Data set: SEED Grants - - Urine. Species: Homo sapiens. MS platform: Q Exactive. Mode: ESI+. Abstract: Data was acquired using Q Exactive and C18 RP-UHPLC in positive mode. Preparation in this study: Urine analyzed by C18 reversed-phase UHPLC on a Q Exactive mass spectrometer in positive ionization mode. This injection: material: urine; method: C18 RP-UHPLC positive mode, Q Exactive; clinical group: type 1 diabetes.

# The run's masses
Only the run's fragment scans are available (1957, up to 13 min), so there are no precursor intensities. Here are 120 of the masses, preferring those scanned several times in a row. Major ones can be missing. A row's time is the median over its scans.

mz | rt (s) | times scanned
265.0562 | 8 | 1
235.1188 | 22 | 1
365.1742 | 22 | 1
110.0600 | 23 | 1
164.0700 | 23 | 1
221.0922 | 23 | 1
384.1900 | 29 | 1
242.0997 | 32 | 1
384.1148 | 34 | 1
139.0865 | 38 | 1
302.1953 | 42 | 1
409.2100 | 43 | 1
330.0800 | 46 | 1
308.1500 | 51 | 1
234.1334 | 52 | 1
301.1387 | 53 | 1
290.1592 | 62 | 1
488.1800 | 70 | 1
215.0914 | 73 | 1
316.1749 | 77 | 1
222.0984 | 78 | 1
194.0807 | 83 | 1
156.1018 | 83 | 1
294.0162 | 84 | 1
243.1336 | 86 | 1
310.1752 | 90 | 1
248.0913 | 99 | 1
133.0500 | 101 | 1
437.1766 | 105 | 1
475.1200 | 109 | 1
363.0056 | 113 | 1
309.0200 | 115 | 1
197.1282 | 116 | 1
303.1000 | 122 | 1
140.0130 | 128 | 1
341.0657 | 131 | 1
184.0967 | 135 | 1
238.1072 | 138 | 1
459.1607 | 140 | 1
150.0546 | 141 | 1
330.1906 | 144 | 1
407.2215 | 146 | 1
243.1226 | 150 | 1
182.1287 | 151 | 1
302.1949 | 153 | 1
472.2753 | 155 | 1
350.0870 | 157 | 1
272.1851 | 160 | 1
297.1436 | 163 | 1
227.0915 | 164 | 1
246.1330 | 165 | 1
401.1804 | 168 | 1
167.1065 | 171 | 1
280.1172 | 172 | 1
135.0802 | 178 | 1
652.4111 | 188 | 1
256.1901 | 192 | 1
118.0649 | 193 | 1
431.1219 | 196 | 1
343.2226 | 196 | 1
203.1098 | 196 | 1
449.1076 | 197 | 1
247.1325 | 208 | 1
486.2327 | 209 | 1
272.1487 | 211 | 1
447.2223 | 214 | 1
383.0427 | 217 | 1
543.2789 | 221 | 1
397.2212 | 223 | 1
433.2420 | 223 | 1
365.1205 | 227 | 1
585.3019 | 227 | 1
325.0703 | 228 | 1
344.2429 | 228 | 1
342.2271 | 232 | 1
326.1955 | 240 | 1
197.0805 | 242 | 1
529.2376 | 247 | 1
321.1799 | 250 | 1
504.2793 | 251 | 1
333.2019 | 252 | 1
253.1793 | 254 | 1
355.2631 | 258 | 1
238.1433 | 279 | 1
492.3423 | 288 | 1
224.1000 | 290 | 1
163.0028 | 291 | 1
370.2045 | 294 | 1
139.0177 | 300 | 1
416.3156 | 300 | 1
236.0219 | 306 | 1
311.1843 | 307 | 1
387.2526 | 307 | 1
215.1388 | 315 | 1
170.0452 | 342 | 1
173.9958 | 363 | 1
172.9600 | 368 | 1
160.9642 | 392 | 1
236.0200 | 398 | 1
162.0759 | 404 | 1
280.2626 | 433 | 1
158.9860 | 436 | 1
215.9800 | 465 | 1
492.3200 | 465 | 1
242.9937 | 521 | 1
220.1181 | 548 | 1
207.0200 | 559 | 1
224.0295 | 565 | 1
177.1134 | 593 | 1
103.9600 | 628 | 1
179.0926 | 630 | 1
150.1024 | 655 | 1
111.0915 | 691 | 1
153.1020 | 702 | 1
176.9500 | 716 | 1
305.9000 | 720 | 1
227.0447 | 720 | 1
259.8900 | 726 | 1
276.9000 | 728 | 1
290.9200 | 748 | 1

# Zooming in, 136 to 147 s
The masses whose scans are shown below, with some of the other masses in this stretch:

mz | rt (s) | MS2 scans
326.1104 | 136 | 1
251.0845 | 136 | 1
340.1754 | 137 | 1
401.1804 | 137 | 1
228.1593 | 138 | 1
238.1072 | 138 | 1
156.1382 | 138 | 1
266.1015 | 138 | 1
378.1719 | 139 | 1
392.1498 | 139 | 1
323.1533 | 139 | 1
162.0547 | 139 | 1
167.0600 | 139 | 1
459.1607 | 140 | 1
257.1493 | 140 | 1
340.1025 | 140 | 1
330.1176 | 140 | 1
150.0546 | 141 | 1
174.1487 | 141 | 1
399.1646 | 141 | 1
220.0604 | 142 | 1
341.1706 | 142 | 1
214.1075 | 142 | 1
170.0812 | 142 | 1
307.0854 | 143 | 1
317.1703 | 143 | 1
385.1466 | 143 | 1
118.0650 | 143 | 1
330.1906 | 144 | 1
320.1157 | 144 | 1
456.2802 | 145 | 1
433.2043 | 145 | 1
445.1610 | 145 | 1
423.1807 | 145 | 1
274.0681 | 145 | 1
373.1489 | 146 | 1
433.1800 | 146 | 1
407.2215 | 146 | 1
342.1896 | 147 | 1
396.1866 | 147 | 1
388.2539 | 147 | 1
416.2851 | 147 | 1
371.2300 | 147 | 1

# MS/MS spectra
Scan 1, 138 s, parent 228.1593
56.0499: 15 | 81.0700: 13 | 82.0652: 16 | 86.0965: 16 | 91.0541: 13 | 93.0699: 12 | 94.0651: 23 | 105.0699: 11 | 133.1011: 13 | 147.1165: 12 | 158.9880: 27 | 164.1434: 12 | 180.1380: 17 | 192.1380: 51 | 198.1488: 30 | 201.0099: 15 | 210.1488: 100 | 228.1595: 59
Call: Ion formula C12H22NO3+; adduct and structure open.
Peak formulas, by exact mass:
- 56.0499 C3H6N+
- 81.0700 C6H9+
- 82.0652 C5H8N+
- 86.0965 C5H12N+
- 91.0541 C7H7+
- 93.0699 C7H9+
- 94.0651 C6H8N+
- 105.0699 C8H9+
- 133.1011 C10H13+
- 147.1165 C11H15+
- 164.1434 C11H18N+
- 180.1380 C11H18NO+
- 192.1380 C12H18NO+
- 198.1488 C11H20NO2+
- 210.1488 C12H20NO2+
- 228.1595 C12H22NO3+ (precursor)

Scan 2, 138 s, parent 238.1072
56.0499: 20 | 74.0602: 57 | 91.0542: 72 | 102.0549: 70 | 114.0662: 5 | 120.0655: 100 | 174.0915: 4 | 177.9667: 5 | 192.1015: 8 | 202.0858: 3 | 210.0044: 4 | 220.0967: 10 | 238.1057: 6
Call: Level 2: C12H15NO4 | [M+H]+ | CC(O)C(NC(=O)Cc1ccccc1)C(=O)O.
Peak formulas, by exact mass:
- 56.0499 C3H6N+
- 74.0602 C3H8NO+
- 91.0542 C7H7+ benzyl/tropylium
- 102.0549 C4H8NO2+
- 120.0655 C4H10NO3+ from *NC(C(=O)O)C(C)O
- 174.0915 C11H12NO+
- 192.1015 C11H14NO2+
- 202.0858 C12H12NO2+
- 220.0967 C12H14NO3+
- 238.1057 C12H16NO4+ (precursor)

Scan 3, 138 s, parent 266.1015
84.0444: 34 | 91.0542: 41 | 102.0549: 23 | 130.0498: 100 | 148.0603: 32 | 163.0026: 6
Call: Putatively N-Phenylacetylglutamic acid (C13H15NO5, [M+H]+): O=C(O)CCC(NC(=O)Cc1ccccc1)C(=O)O.
Peak formulas, by exact mass:
- 84.0444 C4H6NO+
- 91.0542 C7H7+ benzyl/tropylium
- 102.0549 C4H8NO2+
- 130.0498 C5H8NO3+
- 148.0603 C5H10NO4+ from *NC(CCC(=O)O)C(=O)O

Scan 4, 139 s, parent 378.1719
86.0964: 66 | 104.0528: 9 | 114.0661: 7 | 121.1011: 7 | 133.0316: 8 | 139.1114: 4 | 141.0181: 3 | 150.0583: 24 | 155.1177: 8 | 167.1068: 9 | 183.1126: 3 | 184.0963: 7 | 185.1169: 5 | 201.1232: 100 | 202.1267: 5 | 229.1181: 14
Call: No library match. No formula scored well. By mass alone: 121.1011 C9H13+, 114.0661 C4H8N3O+, 86.0964 C5H12N+. Often a marker: 86.0964 (leucine or isoleucine immonium); isomers are possible.

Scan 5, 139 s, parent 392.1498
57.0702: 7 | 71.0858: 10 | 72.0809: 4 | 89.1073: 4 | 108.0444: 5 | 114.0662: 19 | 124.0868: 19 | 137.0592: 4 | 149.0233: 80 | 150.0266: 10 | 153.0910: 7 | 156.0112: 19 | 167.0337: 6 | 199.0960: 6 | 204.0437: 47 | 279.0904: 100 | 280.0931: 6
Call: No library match. No formula scored well. By mass alone: 124.0868 C6H10N3+, 114.0662 C4H8N3O+, 108.0444 C6H6NO+, 71.0858 C5H11+, 57.0702 C4H9+.

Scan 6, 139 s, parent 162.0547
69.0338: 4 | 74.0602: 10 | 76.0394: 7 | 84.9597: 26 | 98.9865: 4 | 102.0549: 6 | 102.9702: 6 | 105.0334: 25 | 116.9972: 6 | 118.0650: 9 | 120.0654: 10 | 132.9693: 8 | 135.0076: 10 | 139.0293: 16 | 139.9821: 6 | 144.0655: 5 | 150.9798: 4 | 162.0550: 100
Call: Tentative composition C9H8NO2+.

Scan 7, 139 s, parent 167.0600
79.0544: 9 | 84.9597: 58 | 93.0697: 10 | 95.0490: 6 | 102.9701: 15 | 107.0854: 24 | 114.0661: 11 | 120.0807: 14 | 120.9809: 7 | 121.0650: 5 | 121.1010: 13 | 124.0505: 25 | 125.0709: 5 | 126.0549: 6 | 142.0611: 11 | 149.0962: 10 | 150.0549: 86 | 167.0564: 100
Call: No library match. No formula scored well.

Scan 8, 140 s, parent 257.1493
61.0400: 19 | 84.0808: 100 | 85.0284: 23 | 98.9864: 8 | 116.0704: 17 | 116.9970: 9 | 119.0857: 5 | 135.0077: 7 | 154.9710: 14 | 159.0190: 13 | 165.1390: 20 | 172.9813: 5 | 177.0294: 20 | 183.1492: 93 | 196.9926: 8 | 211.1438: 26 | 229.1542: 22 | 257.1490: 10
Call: C12H21N2O4+; most likely C12H20N2O4 as [M+H]+. No structure assigned.
Peak formulas, by exact mass:
- 84.0808 C5H10N+
- 85.0284 C4H5O2+
- 116.0704 C5H10NO2+
- 119.0857 C9H11+
- 165.1390 C10H17N2+
- 183.1492 C10H19N2O+
- 211.1438 C11H19N2O2+
- 229.1542 C11H21N2O3+
- 257.1490 C12H21N2O4+ (precursor)

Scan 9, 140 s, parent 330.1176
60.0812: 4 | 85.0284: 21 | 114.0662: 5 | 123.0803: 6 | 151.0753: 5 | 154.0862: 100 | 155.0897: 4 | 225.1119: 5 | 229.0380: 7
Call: C14H20NO8+; most likely C14H19NO8 as [M+H]+. No structure assigned.
Peak formulas, by exact mass:
- 60.0812 C3H10N+
- 85.0284 C4H5O2+
- 123.0803 C8H11O+
- 151.0753 C9H11O2+
- 154.0862 C8H12NO2+
- 225.1119 C12H17O4+

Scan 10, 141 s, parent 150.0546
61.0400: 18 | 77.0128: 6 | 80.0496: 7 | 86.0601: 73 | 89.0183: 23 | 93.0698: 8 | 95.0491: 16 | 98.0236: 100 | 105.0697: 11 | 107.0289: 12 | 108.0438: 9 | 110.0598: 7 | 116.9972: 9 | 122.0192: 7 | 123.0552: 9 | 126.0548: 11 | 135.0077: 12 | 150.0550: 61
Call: Tentative composition C8H8NO2+.

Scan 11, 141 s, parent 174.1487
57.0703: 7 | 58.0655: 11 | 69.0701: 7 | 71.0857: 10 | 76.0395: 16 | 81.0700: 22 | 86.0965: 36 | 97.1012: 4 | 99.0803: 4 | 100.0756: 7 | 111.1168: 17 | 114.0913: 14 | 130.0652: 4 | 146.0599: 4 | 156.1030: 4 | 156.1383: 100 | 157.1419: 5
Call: C9H20NO2+; most likely C9H19NO2 as [M+H]+. No structure assigned.
Peak formulas, by exact mass:
- 57.0703 C4H9+
- 58.0655 C3H8N+
- 69.0701 C5H9+
- 71.0857 C5H11+
- 76.0395 C2H6NO2+
- 81.0700 C6H9+
- 86.0965 C5H12N+
- 99.0803 C6H11O+
- 100.0756 C5H10NO+
- 111.1168 C8H15+
- 114.0913 C6H12NO+
- 156.1383 C9H18NO+

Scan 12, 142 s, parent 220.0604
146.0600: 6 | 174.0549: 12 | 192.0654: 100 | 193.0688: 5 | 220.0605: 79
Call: Tentatively 4-hydroxy-8-methoxyquinoline-2-carboxylic acid, COc1cccc2c(O)cc(C(=O)O)nc12 (C11H9NO4, [M+H]+).
Peak formulas, by exact mass:
- 146.0600 C9H8NO+
- 174.0549 C10H8NO2+
- 192.0654 C10H10NO3+
- 220.0605 C11H10NO4+ (precursor)
Ranked candidates for C11H9NO4 [M+H]+:
- 4-hydroxy-8-methoxyquinoline-2-carboxylic acid, COc1cccc2c(O)cc(C(=O)O)nc12: 56%
- not listed: 44%

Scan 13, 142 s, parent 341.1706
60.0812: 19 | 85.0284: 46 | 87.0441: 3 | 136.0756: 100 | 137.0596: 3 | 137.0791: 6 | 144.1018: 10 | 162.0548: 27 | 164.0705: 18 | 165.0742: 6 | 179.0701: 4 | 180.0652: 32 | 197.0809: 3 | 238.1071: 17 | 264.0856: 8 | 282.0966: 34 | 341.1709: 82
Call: Tentative composition C16H25N2O6+.
Peak formulas, by exact mass:
- 60.0812 C3H10N+
- 85.0284 C4H5O2+
- 136.0756 C8H10NO+
- 144.1018 C7H14NO2+
- 162.0548 C9H8NO2+
- 164.0705 C9H10NO2+
- 179.0701 C10H11O3+
- 180.0652 C9H10NO3+
- 238.1071 C12H16NO4+
- 264.0856 C13H14NO5+
- 282.0966 C13H16NO6+
- 341.1709 C16H25N2O6+ (precursor)

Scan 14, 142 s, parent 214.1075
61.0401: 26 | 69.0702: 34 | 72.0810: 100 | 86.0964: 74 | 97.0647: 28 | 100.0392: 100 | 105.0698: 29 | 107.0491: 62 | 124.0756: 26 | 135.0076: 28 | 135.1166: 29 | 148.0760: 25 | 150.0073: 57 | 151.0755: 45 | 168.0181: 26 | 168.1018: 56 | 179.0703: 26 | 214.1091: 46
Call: [M+H-H2O]+ of C10H17NO5; a weak lead is 2-(3-carboxypropanoylamino)-3-methylpentanoic acid, CCC(C)C(NC(=O)CCC(=O)O)C(=O)O or something close to it. Class: Carboxylic acids and derivatives.
Peak formulas, by exact mass:
- 69.0702 C5H9+
- 72.0810 C4H10N+
- 86.0964 C5H12N+
- 97.0647 C6H9O+
- 100.0392 C4H6NO2+
- 105.0698 C8H9+
- 107.0491 C7H7O+
- 124.0756 C7H10NO+
- 148.0760 C9H10NO+
- 151.0755 C9H11O2+
- 168.1018 C9H14NO2+
- 179.0703 C10H11O3+
- 214.1091 C10H16NO4+ (precursor)
Ranked candidates for C10H17NO5 [M+H-H2O]+:
- 2-(3-carboxypropanoylamino)-3-methylpentanoic acid, CCC(C)C(NC(=O)CCC(=O)O)C(=O)O: 33%
- not listed: 67%

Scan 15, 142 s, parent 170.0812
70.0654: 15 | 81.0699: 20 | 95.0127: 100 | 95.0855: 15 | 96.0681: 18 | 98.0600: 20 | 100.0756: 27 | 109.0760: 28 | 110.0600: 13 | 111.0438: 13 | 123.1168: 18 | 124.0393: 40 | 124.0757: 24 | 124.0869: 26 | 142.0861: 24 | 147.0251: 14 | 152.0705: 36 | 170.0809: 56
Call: Ion formula C8H12NO3+; adduct and structure open.
Peak formulas, by exact mass:
- 70.0654 C4H8N+
- 81.0699 C6H9+
- 95.0127 C5H3O2+
- 95.0855 C7H11+
- 98.0600 C5H8NO+
- 100.0756 C5H10NO+
- 110.0600 C6H8NO+
- 111.0438 C6H7O2+
- 124.0393 C6H6NO2+
- 124.0757 C7H10NO+
- 142.0861 C7H12NO2+
- 152.0705 C8H10NO2+
- 170.0809 C8H12NO3+ (precursor)
Ranked candidates for C8H11NO3 [M+H]+:
- 2-[[(2E,4E)-hexa-2,4-dienoyl]amino]acetic acid, CC=CC=CC(=O)NCC(=O)O (in silico): 11%
- not listed: 89%

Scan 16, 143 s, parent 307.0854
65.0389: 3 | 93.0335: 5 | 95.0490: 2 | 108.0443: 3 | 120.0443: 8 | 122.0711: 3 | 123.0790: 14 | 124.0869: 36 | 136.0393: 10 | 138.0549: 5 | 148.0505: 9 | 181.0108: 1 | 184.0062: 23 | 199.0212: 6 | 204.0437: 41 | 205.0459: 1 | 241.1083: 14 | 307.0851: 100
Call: Likely Cc1cc(C)nc(NS(=O)(=O)c2ccc(NC=O)cc2)n1 (C13H14N4O3S, [M+H]+).
Peak formulas, by exact mass:
- 65.0389 C5H5+
- 93.0335 C6H5O+
- 95.0490 C6H7O+
- 108.0443 C6H6NO+
- 120.0443 C7H6NO+ from *c1ccc(NC=O)cc1
- 122.0711 C6H8N3+ from *Nc1nc(C)cc(C)n1
- 123.0790 C6H9N3+•
- 124.0869 C6H10N3+ from *Nc1nc(C)cc(C)n1
- 136.0393 C7H6NO2+
- 138.0549 C7H8NO2+
- 148.0505 C7H6N3O+
- 184.0062 C7H6NO3S+ from *S(=O)(=O)c1ccc(NC=O)cc1
- 204.0437 C6H10N3O3S+
- 241.1083 C13H13N4O+
- 307.0851 C13H15N4O3S+ (precursor)
Ranked candidates for C13H14N4O3S [M+H]+:
- Cc1cc(C)nc(NS(=O)(=O)c2ccc(NC=O)cc2)n1: 73%
- not listed: 27%

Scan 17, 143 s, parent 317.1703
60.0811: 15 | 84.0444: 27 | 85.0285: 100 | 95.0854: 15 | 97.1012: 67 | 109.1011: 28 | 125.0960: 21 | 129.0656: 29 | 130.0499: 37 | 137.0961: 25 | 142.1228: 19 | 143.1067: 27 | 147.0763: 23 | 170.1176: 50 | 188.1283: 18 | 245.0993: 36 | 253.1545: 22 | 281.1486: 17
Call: C14H25N2O6+; most likely C14H24N2O6 as [M+H]+. No structure assigned. Class: Carboxylic acids and derivatives.
Peak formulas, by exact mass:
- 60.0811 C3H10N+
- 84.0444 C4H6NO+
- 85.0285 C4H5O2+
- 95.0854 C7H11+
- 97.1012 C7H13+
- 109.1011 C8H13+
- 125.0960 C8H13O+
- 129.0656 C5H9N2O2+
- 130.0499 C5H8NO3+
- 137.0961 C9H13O+
- 142.1228 C8H16NO+
- 143.1067 C8H15O2+
- 147.0763 C5H11N2O3+
- 170.1176 C9H16NO2+
- 188.1283 C9H18NO3+
- 253.1545 C13H21N2O3+
- 281.1486 C14H21N2O4+

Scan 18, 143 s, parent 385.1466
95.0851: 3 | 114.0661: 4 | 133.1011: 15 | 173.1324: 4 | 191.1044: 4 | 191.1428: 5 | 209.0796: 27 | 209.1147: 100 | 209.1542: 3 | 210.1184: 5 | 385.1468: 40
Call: C16H26NaO9+; most likely C16H26O9 as [M+Na]+. No structure assigned.
Peak formulas, by exact mass:
- 133.1011 C10H13+
- 191.1428 C13H19O+
- 209.1147 C10H18NaO3+
- 385.1468 C16H26NaO9+ (precursor)

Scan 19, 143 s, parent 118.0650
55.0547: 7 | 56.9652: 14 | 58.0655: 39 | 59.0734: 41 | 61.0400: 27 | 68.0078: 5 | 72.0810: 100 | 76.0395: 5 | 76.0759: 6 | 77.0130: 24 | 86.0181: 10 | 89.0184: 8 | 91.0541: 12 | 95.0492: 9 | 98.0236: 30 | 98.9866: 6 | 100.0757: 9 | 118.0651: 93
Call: Tentative composition C8H8N+.

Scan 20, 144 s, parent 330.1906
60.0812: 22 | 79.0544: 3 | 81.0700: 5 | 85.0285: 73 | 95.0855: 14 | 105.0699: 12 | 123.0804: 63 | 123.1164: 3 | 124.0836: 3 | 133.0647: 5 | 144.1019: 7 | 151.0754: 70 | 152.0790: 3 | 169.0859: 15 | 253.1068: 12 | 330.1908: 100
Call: Fragments are those of a acylcarnitine. Mass fits CAR 9:2;O2, C16H27NO6, as [M+H]+.
Peak formulas, by exact mass:
- 60.0812 C3H10N+
- 81.0700 C6H9+
- 85.0285 C4H5O2+
- 95.0855 C7H11+
- 105.0699 C8H9+
- 123.0804 C8H11O+
- 133.0647 C9H9O+
- 144.1019 C7H14NO2+
- 151.0754 C9H11O2+
- 169.0859 C9H13O3+
- 253.1068 C13H17O5+
- 330.1908 C16H28NO6+ (precursor)

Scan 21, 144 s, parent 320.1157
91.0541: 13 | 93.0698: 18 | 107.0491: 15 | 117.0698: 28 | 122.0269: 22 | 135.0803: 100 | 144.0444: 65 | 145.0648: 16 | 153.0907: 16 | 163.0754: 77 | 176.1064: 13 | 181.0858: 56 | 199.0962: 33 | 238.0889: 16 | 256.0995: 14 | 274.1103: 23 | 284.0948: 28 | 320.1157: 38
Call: C13H22NO6S+; most likely C13H21NO6S as [M+H]+. No structure assigned.
Peak formulas, by exact mass:
- 91.0541 C7H7+
- 93.0698 C7H9+
- 107.0491 C7H7O+
- 117.0698 C9H9+
- 122.0269 C3H8NO2S+
- 135.0803 C9H11O+
- 144.0444 C9H6NO+
- 145.0648 C10H9O+
- 153.0907 C9H13O2+
- 163.0754 C10H11O2+
- 176.1064 C11H14NO+
- 181.0858 C10H13O3+
- 199.0962 C10H15O4+
- 238.0889 C12H16NO2S+
- 256.0995 C12H18NO3S+
- 274.1103 C12H20NO4S+
- 284.0948 C13H18NO4S+
- 320.1157 C13H22NO6S+ (precursor)

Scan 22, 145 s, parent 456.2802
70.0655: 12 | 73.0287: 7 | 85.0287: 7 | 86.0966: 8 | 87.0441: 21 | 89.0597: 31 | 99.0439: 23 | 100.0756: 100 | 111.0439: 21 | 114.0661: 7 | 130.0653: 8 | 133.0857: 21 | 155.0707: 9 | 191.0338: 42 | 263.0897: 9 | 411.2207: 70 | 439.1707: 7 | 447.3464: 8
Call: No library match. No formula scored well. By mass alone: 155.0707 C8H11O3+, 130.0653 C9H8N+, 114.0661 C4H8N3O+, 111.0439 C6H7O2+, 100.0756 C5H10NO+, 99.0439 C5H7O2+, 89.0597 C4H9O2+, 87.0441 C4H7O2+, 86.0966 C5H12N+, 85.0287 C4H5O2+, 73.0287 C3H5O2+, 70.0655 C4H8N+. Often a marker: 89.0597 (polyethylene glycol unit); isomers are possible.

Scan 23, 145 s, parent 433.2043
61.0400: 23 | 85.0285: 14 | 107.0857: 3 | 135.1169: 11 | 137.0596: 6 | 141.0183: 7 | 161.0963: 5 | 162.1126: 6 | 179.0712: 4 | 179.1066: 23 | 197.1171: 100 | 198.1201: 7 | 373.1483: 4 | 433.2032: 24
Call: C18H34NaO10+; most likely C18H34O10 as [M+Na]+. No structure assigned. This ion alone may not settle the call.
Peak formulas, by exact mass:
- 85.0285 C4H5O2+
- 135.1169 C10H15+
- 137.0596 C8H9O2+
- 141.0183 C6H5O4+
- 161.0963 C11H13O+
- 179.1066 C11H15O2+
- 197.1171 C11H17O3+
- 433.2032 C18H34NaO10+ (precursor)

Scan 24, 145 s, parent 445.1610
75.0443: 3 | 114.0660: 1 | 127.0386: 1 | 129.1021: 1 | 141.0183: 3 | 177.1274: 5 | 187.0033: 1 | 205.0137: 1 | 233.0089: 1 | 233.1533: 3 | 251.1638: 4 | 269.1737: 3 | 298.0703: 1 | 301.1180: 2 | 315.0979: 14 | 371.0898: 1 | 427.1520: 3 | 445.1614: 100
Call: Tentatively CC(C)(CO)C(O)C(=O)NCCC(=O)NCCSC(=O)CC(O)CCC(=O)O (C17H30N2O8S, [M+Na]+). This ion alone may not settle the call.
Peak formulas, by exact mass:
- 75.0443 C3H7O2+
- 127.0386 C6H7O3+
- 129.1021 C6H13N2O+
- 141.0183 C6H5O4+
- 177.1274 C12H17O+
- 233.1533 C15H21O2+
- 251.1638 C15H23O3+
- 269.1737 C15H25O4+
- 298.0703 C11H17NNaO5S+
- 315.0979 C11H20N2NaO5S+
- 371.0898 C13H20N2NaO7S+
- 427.1520 C17H28N2NaO7S+
- 445.1614 C17H30N2NaO8S+ (precursor)

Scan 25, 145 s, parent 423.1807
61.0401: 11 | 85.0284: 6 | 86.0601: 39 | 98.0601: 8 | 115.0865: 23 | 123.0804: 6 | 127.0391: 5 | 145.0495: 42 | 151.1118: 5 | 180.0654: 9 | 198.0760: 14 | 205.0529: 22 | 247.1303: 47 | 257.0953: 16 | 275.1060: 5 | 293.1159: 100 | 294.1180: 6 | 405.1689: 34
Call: Appears at about the same time as scan 24, and the two masses fit one molecule, C17H30N2O8S, as [M+Na]+ there and [M+H]+ here. Tentatively CC(C)(CO)C(O)C(=O)NCCC(=O)NCCSC(=O)CC(O)CCC(=O)O (C17H30N2O8S, [M+H]+).
Peak formulas, by exact mass:
- 85.0284 C4H5O2+
- 86.0601 C4H8NO+
- 98.0601 C5H8NO+
- 115.0865 C5H11N2O+
- 123.0804 C8H11O+
- 127.0391 C6H7O3+
- 145.0495 C6H9O4+
- 151.1118 C10H15O+
- 180.0654 C9H10NO3+
- 198.0760 C9H12NO4+
- 205.0529 C8H13O4S+
- 257.0953 C11H17N2O3S+
- 275.1060 C11H19N2O4S+
- 293.1159 C11H21N2O5S+
- 405.1689 C17H29N2O7S+
Ranked candidates for C17H30N2O8S [M+H]+:
- CC(C)(CO)C(O)C(=O)NCCC(=O)NCCSC(=O)CC(O)CCC(=O)O: 65%
- not listed: 35%

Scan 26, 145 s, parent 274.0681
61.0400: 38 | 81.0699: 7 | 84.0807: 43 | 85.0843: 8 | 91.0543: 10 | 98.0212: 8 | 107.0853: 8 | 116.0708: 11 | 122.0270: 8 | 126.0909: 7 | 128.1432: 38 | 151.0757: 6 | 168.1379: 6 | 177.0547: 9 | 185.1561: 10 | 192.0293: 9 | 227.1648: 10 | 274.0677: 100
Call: Tentative composition C12H13NNaO5+. A better scan would help confirm this.

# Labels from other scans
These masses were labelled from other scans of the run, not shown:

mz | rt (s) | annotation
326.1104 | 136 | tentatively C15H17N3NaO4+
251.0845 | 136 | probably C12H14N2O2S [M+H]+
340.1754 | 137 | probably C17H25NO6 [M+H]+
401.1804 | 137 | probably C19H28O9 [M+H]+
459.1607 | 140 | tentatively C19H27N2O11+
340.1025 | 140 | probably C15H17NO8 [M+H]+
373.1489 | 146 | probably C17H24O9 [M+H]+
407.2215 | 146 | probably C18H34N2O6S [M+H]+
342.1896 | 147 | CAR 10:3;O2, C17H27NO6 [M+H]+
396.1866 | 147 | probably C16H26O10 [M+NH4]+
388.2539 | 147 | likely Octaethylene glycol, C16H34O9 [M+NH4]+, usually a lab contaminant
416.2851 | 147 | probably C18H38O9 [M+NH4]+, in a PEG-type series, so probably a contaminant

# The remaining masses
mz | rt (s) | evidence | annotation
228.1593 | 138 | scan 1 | C12H22NO3+
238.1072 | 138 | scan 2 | putatively CC(O)C(NC(=O)Cc1ccccc1)C(=O)O, C12H15NO4 [M+H]+
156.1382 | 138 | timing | probably [M+H-H2O]+ of the molecule that gives 174.1487 (C9H19NO2)
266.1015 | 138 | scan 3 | putatively N-Phenylacetylglutamic acid, C13H15NO5 [M+H]+
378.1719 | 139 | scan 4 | no label
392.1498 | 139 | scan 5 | no label
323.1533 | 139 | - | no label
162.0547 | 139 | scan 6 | tentatively C9H8NO2+
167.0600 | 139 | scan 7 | no label
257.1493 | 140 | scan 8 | probably C12H20N2O4 [M+H]+
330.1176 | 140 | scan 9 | probably C14H19NO8 [M+H]+
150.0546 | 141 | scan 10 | tentatively C8H8NO2+
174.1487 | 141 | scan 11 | probably C9H19NO2 [M+H]+
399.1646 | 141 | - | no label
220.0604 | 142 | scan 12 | tentatively 4-hydroxy-8-methoxyquinoline-2-carboxylic acid, C11H9NO4 [M+H]+
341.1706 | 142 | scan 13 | tentatively C16H25N2O6+
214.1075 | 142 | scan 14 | tentatively 2-(3-carboxypropanoylamino)-3-methylpentanoic acid or an isomer, C10H17NO5 [M+H-H2O]+
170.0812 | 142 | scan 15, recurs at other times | C8H12NO3+ (perhaps background, or a peak's tail)
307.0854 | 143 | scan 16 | likely Cc1cc(C)nc(NS(=O)(=O)c2ccc(NC=O)cc2)n1, C13H14N4O3S [M+H]+
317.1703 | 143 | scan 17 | probably C14H24N2O6 [M+H]+
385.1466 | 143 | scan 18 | probably C16H26O9 [M+Na]+
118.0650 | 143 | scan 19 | tentatively C8H8N+
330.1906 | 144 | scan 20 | CAR 9:2;O2, C16H27NO6 [M+H]+
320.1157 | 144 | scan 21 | probably C13H21NO6S [M+H]+
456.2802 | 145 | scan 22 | no label
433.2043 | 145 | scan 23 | probably C18H34O10 [M+Na]+
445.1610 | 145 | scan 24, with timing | probably [M+Na]+ of the molecule that gives 423.1807 (C17H30N2O8S)
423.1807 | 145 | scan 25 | tentatively CC(C)(CO)C(O)C(=O)NCCC(=O)NCCSC(=O)CC(O)CCC(=O)O, C17H30N2O8S [M+H]+
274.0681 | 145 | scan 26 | tentatively C12H13NNaO5+
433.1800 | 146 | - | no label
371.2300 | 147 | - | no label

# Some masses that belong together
- At 141 s, 2 masses probably come from one molecule, C9H19NO2: 174.1487 [M+H]+ and 156.1382 [M+H-H2O]+.
- At 145 s, 2 masses probably come from one molecule, tentatively CC(C)(CO)C(O)C(=O)NCCC(=O)NCCSC(=O)CC(O)CCC(=O)O (C17H30N2O8S): 423.1807 [M+H]+ and 445.1610 [M+Na]+.